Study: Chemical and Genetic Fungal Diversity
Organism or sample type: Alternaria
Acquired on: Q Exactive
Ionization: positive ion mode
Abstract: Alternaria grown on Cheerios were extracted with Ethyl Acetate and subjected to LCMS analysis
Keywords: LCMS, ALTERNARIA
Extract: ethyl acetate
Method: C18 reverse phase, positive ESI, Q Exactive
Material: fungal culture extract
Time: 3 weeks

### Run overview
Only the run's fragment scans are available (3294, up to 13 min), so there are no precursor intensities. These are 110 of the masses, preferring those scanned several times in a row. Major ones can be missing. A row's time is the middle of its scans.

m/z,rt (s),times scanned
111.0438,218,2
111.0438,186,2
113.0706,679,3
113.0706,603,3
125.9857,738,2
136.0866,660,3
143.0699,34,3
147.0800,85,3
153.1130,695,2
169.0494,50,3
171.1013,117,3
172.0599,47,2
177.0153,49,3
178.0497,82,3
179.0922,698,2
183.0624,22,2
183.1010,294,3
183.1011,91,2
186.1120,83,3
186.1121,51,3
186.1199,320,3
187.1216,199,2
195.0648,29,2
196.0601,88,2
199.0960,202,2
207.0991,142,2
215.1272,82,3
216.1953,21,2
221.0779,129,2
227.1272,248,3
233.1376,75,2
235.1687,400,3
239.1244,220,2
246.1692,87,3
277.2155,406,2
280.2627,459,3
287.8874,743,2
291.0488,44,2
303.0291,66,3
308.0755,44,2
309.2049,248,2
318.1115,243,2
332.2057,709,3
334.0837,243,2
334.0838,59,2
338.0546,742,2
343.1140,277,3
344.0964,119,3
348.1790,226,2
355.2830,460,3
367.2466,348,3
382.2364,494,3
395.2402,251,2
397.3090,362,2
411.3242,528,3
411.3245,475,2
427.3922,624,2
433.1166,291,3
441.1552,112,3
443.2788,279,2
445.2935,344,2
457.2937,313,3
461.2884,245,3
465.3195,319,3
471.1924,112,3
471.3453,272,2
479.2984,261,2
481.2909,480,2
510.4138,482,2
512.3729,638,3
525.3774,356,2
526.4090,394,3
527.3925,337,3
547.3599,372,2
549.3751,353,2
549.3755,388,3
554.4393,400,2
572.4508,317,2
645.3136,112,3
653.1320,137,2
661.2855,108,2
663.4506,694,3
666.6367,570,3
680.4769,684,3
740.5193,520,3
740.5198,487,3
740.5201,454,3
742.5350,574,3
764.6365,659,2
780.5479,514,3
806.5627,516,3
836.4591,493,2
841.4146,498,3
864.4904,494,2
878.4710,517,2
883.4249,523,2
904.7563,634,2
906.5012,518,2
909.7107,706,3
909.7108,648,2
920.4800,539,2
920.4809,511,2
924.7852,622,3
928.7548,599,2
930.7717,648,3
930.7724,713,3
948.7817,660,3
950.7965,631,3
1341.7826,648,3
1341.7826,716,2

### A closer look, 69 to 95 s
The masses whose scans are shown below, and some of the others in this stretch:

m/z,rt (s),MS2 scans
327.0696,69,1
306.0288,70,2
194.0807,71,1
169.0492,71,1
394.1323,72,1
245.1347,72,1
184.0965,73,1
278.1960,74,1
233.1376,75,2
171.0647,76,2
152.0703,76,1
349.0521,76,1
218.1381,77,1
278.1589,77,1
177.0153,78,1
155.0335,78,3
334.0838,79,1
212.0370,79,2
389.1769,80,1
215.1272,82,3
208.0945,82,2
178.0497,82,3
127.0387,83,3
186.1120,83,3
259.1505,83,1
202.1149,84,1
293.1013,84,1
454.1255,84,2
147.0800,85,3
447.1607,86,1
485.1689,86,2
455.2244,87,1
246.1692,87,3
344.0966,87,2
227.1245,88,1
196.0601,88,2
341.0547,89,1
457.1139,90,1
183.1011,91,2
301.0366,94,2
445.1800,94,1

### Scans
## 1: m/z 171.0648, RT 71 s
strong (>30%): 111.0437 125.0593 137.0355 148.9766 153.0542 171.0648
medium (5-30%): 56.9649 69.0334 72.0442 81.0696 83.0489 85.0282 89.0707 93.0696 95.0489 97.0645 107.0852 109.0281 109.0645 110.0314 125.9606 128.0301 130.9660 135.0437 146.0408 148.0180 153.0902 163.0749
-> Composition C8H11O4+; not identified further. (p = 0.99).
Possible structures for C8H10O4 [M+H]+ (probability): 3,4,4a,7,8,8a-hexahydropyrano[3,2-b]pyran-2,6-dione, O=C1CCC2OC(=O)CCC2O1, p=14%; 7a-methyl-3,3a,6,7-tetrahydrofuro[3,2-b]pyran-2,5-dione, CC12CCC(=O)OC1CC(=O)O2, p=4%; 5-(5-oxooxolan-2-yl)oxolan-2-one, O=C1CCC(C2CCC(=O)O2)O1, p=4%; other, p=78%
Peaks: m/z 171.0648 precursor; m/z 153.0542 C8H9O3+ (H2O lost); m/z 135.0437 C8H7O2+ (2 H2O lost); m/z 125.0593 C7H9O2+ (CH2O2 lost); m/z 111.0437 C6H7O2+ (C2H4O2 lost); m/z 109.0645 C7H9O+ (CH2O3 lost); m/z 109.0281 C6H5O2+ (C2H6O2 lost); m/z 97.0645 C6H9O+ (C2H2O3 lost); m/z 95.0489 C6H7O+ (C2H4O3 lost); m/z 93.0696 C7H9+ (CH2O4 lost); m/z 85.0282 C4H5O2+ (C4H6O2 lost); m/z 83.0489 C5H7O+ (C3H4O3 lost); m/z 81.0696 C6H9+ (C2H2O4 lost); m/z 69.0334 C4H5O+ (C4H6O3 lost)

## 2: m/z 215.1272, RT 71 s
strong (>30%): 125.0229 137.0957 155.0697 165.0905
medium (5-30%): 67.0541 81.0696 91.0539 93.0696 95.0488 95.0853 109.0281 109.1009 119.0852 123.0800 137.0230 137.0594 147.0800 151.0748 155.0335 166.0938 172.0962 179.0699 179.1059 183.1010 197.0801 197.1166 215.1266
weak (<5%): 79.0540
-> Ion C11H19O4+, likely [M+H]+ of C11H18O4; structure open. (p = 0.93).
Peaks: m/z 215.1266 precursor; m/z 197.1166 C11H17O3+ (H2O lost); m/z 183.1010 C10H15O3+ (CH4O lost); m/z 179.1059 C11H15O2+ (2 H2O lost); m/z 165.0905 C10H13O2+; m/z 155.0697 C8H11O3+ (C3H8O lost); m/z 151.0748 C9H11O2+; m/z 147.0800 C10H11O+; m/z 137.0957 C9H13O+ (C2H6O3 lost); m/z 137.0594 C8H9O2+; m/z 123.0800 C8H11O+ (C3H8O3 lost); m/z 119.0852 C9H11+; m/z 109.1009 C8H13+ (C3H6O4 lost); m/z 109.0281 C6H5O2+; m/z 95.0853 C7H11+ (C4H8O4 lost); m/z 95.0488 C6H7O+ (C5H12O3 lost); m/z 93.0696 C7H9+ (C4H10O4 lost); m/z 91.0539 C7H7+; m/z 81.0696 C6H9+ (C5H10O4 lost); m/z 79.0540 C6H7+ (C5H12O4 lost); m/z 67.0541 C5H7+ (C6H12O4 lost)

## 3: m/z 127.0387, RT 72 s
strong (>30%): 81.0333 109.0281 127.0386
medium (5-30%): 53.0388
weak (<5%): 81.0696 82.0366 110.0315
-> Composition C6H7O3+; not identified further. (p = 1.00).
Peaks: m/z 127.0386 precursor; m/z 109.0281 C6H5O2+ (H2O lost); m/z 81.0333 C5H5O+ (CH2O2 lost); m/z 53.0388 C4H5+ (C2H2O3 lost)

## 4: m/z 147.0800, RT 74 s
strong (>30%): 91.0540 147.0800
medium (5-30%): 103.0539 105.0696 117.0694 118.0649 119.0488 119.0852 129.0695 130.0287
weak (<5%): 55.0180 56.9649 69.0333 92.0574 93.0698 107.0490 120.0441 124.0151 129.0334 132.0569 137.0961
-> Composition C10H11O+; not identified further. (p = 1.00).
Peaks: m/z 147.0800 precursor; m/z 129.0695 C10H9+ (H2O lost); m/z 119.0852 C9H11+ (CO lost); m/z 119.0488 C8H7O+ (C2H4 lost); m/z 117.0694 C9H9+ (CH2O lost); m/z 107.0490 C7H7O+ (C3H4 lost); m/z 105.0696 C8H9+ (C2H2O lost); m/z 103.0539 C8H7+ (C2H4O lost); m/z 93.0698 C7H9+ (C3H2O lost); m/z 91.0540 C7H7+ (C3H4O lost); m/z 69.0333 C4H5O+ (C6H6 lost); m/z 55.0180 C3H3O+ (C7H8 lost)

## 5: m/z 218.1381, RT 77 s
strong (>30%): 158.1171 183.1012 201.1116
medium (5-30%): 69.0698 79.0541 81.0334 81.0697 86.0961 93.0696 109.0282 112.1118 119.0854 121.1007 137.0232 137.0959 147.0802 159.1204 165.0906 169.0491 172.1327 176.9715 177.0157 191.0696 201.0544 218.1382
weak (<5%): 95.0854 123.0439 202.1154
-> Composition C10H20NO4+; not identified further. (p = 1.00).
Peaks: m/z 218.1382 precursor; m/z 201.1116 C10H17O4+ (NH3 lost); m/z 183.1012 C10H15O3+ (H2O + NH3 lost); m/z 172.1327 C9H18NO2+ (CH2O2 lost); m/z 165.0906 C10H13O2+ (2 H2O + NH3 lost); m/z 158.1171 C8H16NO2+ (C2H4O2 lost); m/z 147.0802 C10H11O+; m/z 137.0959 C9H13O+; m/z 123.0439 C7H7O2+; m/z 119.0854 C9H11+; m/z 112.1118 C7H14N+ (C3H6O4 lost); m/z 109.0282 C6H5O2+; m/z 95.0854 C7H11+ (C3H9NO4 lost); m/z 93.0696 C7H9+; m/z 86.0961 C5H12N+ (C5H8O4 lost); m/z 81.0697 C6H9+ (C4H11NO4 lost); m/z 81.0334 C5H5O+; m/z 79.0541 C6H7+; m/z 69.0698 C5H9+ (C5H11NO4 lost)

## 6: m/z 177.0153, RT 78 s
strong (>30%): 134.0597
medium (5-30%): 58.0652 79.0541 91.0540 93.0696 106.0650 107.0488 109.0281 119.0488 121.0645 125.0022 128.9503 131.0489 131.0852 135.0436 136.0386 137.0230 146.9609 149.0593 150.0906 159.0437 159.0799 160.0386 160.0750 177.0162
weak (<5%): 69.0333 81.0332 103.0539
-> Best ion formula, uncertain: C7H6NaO4+. Much of the strong signal is not assigned to this ion.

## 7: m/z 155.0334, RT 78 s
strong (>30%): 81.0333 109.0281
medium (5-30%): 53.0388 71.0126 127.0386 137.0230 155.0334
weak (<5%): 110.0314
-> Composition C7H7O4+; not identified further. (p = 1.00).
Peaks: m/z 155.0334 precursor; m/z 137.0230 C7H5O3+ (H2O lost); m/z 127.0386 C6H7O3+ (CO lost); m/z 109.0281 C6H5O2+ (CH2O2 lost); m/z 81.0333 C5H5O+ (C2H2O3 lost); m/z 71.0126 C3H3O2+ (C4H4O2 lost); m/z 53.0388 C4H5+ (C3H2O4 lost)

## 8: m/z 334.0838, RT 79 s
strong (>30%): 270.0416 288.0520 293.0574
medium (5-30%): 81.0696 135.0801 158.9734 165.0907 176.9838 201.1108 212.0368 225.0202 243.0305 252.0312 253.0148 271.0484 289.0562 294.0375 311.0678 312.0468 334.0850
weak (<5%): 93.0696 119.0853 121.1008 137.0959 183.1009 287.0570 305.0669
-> By mass alone: 165.0907 C10H13O2+, 135.0801 C9H11O+, 81.0696 C6H9+.

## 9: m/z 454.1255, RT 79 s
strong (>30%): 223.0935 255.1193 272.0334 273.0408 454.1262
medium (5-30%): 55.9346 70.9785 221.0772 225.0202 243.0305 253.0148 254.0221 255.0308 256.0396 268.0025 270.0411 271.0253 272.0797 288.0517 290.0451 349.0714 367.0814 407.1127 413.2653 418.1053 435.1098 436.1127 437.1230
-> Precursor ion composition C20H17FN7O5+; no structure assigned.
Peaks: m/z 454.1262 precursor; m/z 437.1230 C20H16FN7O4+•; m/z 418.1053 C20H13FN7O3+ (2 H2O lost); m/z 407.1127 C19H14FN7O3+•; m/z 349.0714 C18H10FN4O3+ (C2H7N3O2 lost); m/z 221.0772 C8H9N6O2+

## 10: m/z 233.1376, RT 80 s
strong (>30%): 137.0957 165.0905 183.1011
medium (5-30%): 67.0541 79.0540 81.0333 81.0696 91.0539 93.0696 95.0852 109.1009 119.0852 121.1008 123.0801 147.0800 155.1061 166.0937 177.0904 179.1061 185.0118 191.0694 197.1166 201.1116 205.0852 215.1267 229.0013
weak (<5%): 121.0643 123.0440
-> Ion C11H21O5+, likely [M+H]+ of C11H20O5; structure open. (p = 0.98).
Peaks: m/z 215.1267 C11H19O4+ (H2O lost); m/z 201.1116 C10H17O4+ (CH4O lost); m/z 197.1166 C11H17O3+ (2 H2O lost); m/z 183.1011 C10H15O3+; m/z 179.1061 C11H15O2+ (3 H2O lost); m/z 165.0905 C10H13O2+; m/z 155.1061 C9H15O2+ (C2H6O3 lost); m/z 147.0800 C10H11O+; m/z 137.0957 C9H13O+; m/z 123.0801 C8H11O+; m/z 123.0440 C7H7O2+; m/z 121.0643 C8H9O+; m/z 119.0852 C9H11+; m/z 109.1009 C8H13+ (C3H8O5 lost); m/z 95.0852 C7H11+ (C4H10O5 lost); m/z 93.0696 C7H9+; m/z 91.0539 C7H7+; m/z 81.0696 C6H9+ (C5H12O5 lost); m/z 81.0333 C5H5O+; m/z 79.0540 C6H7+; m/z 67.0541 C5H7+ (C6H14O5 lost)

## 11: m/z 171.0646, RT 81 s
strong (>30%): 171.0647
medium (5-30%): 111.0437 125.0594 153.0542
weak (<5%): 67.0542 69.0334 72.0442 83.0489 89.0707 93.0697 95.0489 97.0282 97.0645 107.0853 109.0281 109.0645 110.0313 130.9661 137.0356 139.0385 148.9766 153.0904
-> Ion C8H11O4+, likely [M+H]+ of C8H10O4; structure open. (p = 0.93).
Possible structures for C8H10O4 [M+H]+ (probability): Penicillic acid, C=C(C)C(=O)C(=CC(=O)O)OC, p=14%; 5-hydroxy-4-methoxy-5-prop-1-en-2-ylfuran-2-one, C=C(C)C1(O)OC(=O)C=C1OC, p=6%; other, p=80%
Peaks: m/z 171.0647 precursor; m/z 153.0542 C8H9O3+ (H2O lost); m/z 139.0385 C7H7O3+ (CH4O lost); m/z 125.0594 C7H9O2+ (CH2O2 lost); m/z 111.0437 C6H7O2+ (C2H4O2 lost); m/z 109.0645 C7H9O+ (CH2O3 lost); m/z 109.0281 C6H5O2+ (C2H6O2 lost); m/z 97.0645 C6H9O+ (C2H2O3 lost); m/z 97.0282 C5H5O2+ (C3H6O2 lost); m/z 95.0489 C6H7O+ (C2H4O3 lost); m/z 93.0697 C7H9+ (CH2O4 lost); m/z 83.0489 C5H7O+ (C3H4O3 lost); m/z 69.0334 C4H5O+ (C4H6O3 lost); m/z 67.0542 C5H7+ (C3H4O4 lost)

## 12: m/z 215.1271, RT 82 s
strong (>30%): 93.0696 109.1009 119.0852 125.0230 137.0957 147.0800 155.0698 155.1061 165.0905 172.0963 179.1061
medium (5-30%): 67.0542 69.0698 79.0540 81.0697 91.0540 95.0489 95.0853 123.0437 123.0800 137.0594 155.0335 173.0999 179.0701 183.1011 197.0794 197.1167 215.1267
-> Ion C11H19O4+, likely [M+H]+ of C11H18O4; structure open. (p = 0.93).
Peaks: m/z 215.1267 precursor; m/z 197.1167 C11H17O3+ (H2O lost); m/z 183.1011 C10H15O3+ (CH4O lost); m/z 179.1061 C11H15O2+ (2 H2O lost); m/z 165.0905 C10H13O2+; m/z 155.1061 C9H15O2+ (C2H4O2 lost); m/z 155.0698 C8H11O3+ (C3H8O lost); m/z 147.0800 C10H11O+; m/z 137.0957 C9H13O+ (C2H6O3 lost); m/z 137.0594 C8H9O2+; m/z 123.0800 C8H11O+ (C3H8O3 lost); m/z 119.0852 C9H11+; m/z 109.1009 C8H13+ (C3H6O4 lost); m/z 95.0853 C7H11+ (C4H8O4 lost); m/z 95.0489 C6H7O+ (C5H12O3 lost); m/z 93.0696 C7H9+ (C4H10O4 lost); m/z 91.0540 C7H7+; m/z 81.0697 C6H9+ (C5H10O4 lost); m/z 79.0540 C6H7+ (C5H12O4 lost); m/z 69.0698 C5H9+ (C6H10O4 lost); m/z 67.0542 C5H7+ (C6H12O4 lost)

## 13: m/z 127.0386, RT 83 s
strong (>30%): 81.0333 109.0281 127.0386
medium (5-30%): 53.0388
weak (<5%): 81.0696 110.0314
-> Composition C6H7O3+; not identified further. (p = 1.00).
Peaks: m/z 127.0386 precursor; m/z 109.0281 C6H5O2+ (H2O lost); m/z 81.0333 C5H5O+ (CH2O2 lost); m/z 53.0388 C4H5+ (C2H2O3 lost)

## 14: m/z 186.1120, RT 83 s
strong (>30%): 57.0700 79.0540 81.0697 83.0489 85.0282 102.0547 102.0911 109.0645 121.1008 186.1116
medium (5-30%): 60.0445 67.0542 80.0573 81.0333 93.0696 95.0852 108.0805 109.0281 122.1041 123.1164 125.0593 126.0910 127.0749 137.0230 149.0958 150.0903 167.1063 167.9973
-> Composition C9H16NO3+; not identified further. (p = 0.99).
Peaks: m/z 186.1116 precursor; m/z 150.0903 C9H12NO+ (2 H2O lost); m/z 127.0749 C7H11O2+ (C2H5NO lost); m/z 126.0910 C7H12NO+ (C2H4O2 lost); m/z 125.0593 C7H9O2+ (C2H7NO lost); m/z 109.0645 C7H9O+ (C2H7NO2 lost); m/z 109.0281 C6H5O2+; m/z 108.0805 C7H10N+ (C2H6O3 lost); m/z 102.0911 C5H12NO+ (C4H4O2 lost); m/z 102.0547 C4H8NO2+ (C5H8O lost); m/z 95.0852 C7H11+ (C2H5NO3 lost); m/z 93.0696 C7H9+ (C2H7NO3 lost); m/z 85.0282 C4H5O2+ (C5H11NO lost); m/z 83.0489 C5H7O+ (C4H9NO2 lost); m/z 81.0697 C6H9+ (C3H7NO3 lost); m/z 81.0333 C5H5O+ (C4H11NO2 lost); m/z 79.0540 C6H7+ (C3H9NO3 lost); m/z 67.0542 C5H7+ (C4H9NO3 lost); m/z 60.0445 C2H6NO+ (C7H10O2 lost); m/z 57.0700 C4H9+ (C5H7NO3 lost)

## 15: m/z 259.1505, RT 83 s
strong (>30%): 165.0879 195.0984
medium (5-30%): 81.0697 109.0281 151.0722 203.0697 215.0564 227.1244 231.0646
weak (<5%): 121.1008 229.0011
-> Ion C9H19N6O3+, likely [M+H]+ of C9H18N6O3; structure open. (p = 0.93).
Possible structures for C9H18N6O3 [M+H]+ (probability): COCNc1nc(NCOC)nc(NCOC)n1, p=45%; COCNc1nc(N)nc(N(COC)COC)n1, p=24%; other, p=31%
Peaks: m/z 227.1244 C8H15N6O2+ (CH4O lost); m/z 195.0984 C7H11N6O+; m/z 165.0879 C6H9N6+

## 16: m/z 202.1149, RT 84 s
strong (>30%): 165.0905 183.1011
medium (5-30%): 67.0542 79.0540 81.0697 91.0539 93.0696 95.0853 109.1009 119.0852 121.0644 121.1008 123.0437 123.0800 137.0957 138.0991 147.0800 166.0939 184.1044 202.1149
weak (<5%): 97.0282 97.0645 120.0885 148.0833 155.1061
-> Ion C10H17O4+, likely [M+H]+ of C10H16O4; structure open. The selected precursor is its M+1 isotope peak. (p = 0.86)

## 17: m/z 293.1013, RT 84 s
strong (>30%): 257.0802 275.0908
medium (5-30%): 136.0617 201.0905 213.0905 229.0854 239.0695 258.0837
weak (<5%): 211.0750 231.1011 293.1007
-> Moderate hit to Altenuene, C1(O)C=C2c3cc(OC)cc(O)c3C(=O)OC2(C)CC1O; C15H16O6 as [M+H]+. The formula is firmer than the structure. Compound class: Benzopyrans.
Peaks: m/z 293.1007 precursor; m/z 275.0908 C15H15O5+ (H2O lost); m/z 257.0802 C15H13O4+ (2 H2O lost); m/z 239.0695 C15H11O3+ (3 H2O lost); m/z 231.1011 C14H15O3+ (CH2O3 lost); m/z 229.0854 C14H13O3+ (CH2O2 + H2O lost); m/z 213.0905 C14H13O2+ (CH4O4 lost); m/z 211.0750 C14H11O2+; m/z 201.0905 C13H13O2+ (C2H4O4 lost)

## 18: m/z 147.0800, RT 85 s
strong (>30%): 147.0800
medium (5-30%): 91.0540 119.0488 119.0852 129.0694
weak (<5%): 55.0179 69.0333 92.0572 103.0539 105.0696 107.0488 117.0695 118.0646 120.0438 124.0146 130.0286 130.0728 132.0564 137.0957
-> Composition C10H11O+; not identified further. (p = 1.00).
Peaks: m/z 147.0800 precursor; m/z 129.0694 C10H9+ (H2O lost); m/z 119.0852 C9H11+ (CO lost); m/z 119.0488 C8H7O+ (C2H4 lost); m/z 117.0695 C9H9+ (CH2O lost); m/z 107.0488 C7H7O+ (C3H4 lost); m/z 105.0696 C8H9+ (C2H2O lost); m/z 103.0539 C8H7+ (C2H4O lost); m/z 91.0540 C7H7+ (C3H4O lost); m/z 69.0333 C4H5O+ (C6H6 lost); m/z 55.0179 C3H3O+ (C7H8 lost)

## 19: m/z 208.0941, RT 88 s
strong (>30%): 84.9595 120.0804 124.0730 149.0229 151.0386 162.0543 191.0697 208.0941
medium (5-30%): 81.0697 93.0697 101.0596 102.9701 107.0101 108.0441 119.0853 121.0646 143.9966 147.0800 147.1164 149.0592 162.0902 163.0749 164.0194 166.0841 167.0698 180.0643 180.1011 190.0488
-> Best ion formula, uncertain: C9H15NNaO3+. This ion alone may not settle the call.

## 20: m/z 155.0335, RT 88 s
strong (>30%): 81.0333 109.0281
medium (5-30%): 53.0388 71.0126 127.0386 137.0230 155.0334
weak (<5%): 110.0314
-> Composition C7H7O4+; not identified further. (p = 1.00).
Peaks: m/z 155.0334 precursor; m/z 137.0230 C7H5O3+ (H2O lost); m/z 127.0386 C6H7O3+ (CO lost); m/z 109.0281 C6H5O2+ (CH2O2 lost); m/z 81.0333 C5H5O+ (C2H2O3 lost); m/z 71.0126 C3H3O2+ (C4H4O2 lost); m/z 53.0388 C4H5+ (C3H2O4 lost)

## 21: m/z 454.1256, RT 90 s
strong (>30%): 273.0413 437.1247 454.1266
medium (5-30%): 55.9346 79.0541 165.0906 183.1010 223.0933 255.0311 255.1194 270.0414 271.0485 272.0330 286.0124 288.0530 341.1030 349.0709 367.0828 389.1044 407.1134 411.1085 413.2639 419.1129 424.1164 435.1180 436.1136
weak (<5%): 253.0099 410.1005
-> By mass alone: 165.0906 C10H13O2+, 79.0541 C6H7+.

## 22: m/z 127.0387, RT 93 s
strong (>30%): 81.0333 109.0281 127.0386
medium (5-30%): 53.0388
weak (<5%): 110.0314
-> Composition C6H7O3+; not identified further. (p = 1.00).
Peaks: m/z 127.0386 precursor; m/z 109.0281 C6H5O2+ (H2O lost); m/z 81.0333 C5H5O+ (CH2O2 lost); m/z 53.0388 C4H5+ (C2H2O3 lost)

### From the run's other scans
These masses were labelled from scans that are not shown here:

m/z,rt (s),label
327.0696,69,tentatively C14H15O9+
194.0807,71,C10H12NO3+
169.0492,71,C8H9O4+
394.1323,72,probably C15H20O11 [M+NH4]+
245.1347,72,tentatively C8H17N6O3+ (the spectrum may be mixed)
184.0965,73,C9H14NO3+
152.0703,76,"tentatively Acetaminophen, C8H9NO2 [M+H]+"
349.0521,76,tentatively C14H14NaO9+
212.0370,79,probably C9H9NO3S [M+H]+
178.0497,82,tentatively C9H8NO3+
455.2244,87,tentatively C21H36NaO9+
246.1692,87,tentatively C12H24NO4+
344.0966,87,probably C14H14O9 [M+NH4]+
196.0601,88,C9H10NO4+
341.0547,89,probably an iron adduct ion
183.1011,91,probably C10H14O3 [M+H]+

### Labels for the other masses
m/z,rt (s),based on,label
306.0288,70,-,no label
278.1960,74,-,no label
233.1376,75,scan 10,probably C11H20O5 [M+H]+
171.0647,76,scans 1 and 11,probably C8H10O4 [M+H]+
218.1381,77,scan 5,C10H20NO4+
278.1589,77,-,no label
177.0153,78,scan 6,tentatively C7H6NaO4+ (the spectrum may be mixed)
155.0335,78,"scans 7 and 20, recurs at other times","C7H7O4+ (perhaps background, or a peak's tail)"
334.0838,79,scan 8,no label
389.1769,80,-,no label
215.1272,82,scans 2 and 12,probably C11H18O4 [M+H]+
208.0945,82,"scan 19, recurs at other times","tentatively C9H15NNaO3+ (perhaps background, or a peak's tail)"
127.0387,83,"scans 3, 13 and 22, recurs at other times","C6H7O3+ (perhaps background, or a peak's tail)"
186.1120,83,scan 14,C9H16NO3+
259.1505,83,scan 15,probably C9H18N6O3 [M+H]+
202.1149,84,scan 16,perhaps an isotope peak of C10H17O4+
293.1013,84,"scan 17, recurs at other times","tentatively Altenuene or an isomer, C15H16O6 [M+H]+ (perhaps background, or a peak's tail)"
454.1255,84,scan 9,C20H17FN7O5+
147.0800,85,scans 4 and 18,C10H11O+
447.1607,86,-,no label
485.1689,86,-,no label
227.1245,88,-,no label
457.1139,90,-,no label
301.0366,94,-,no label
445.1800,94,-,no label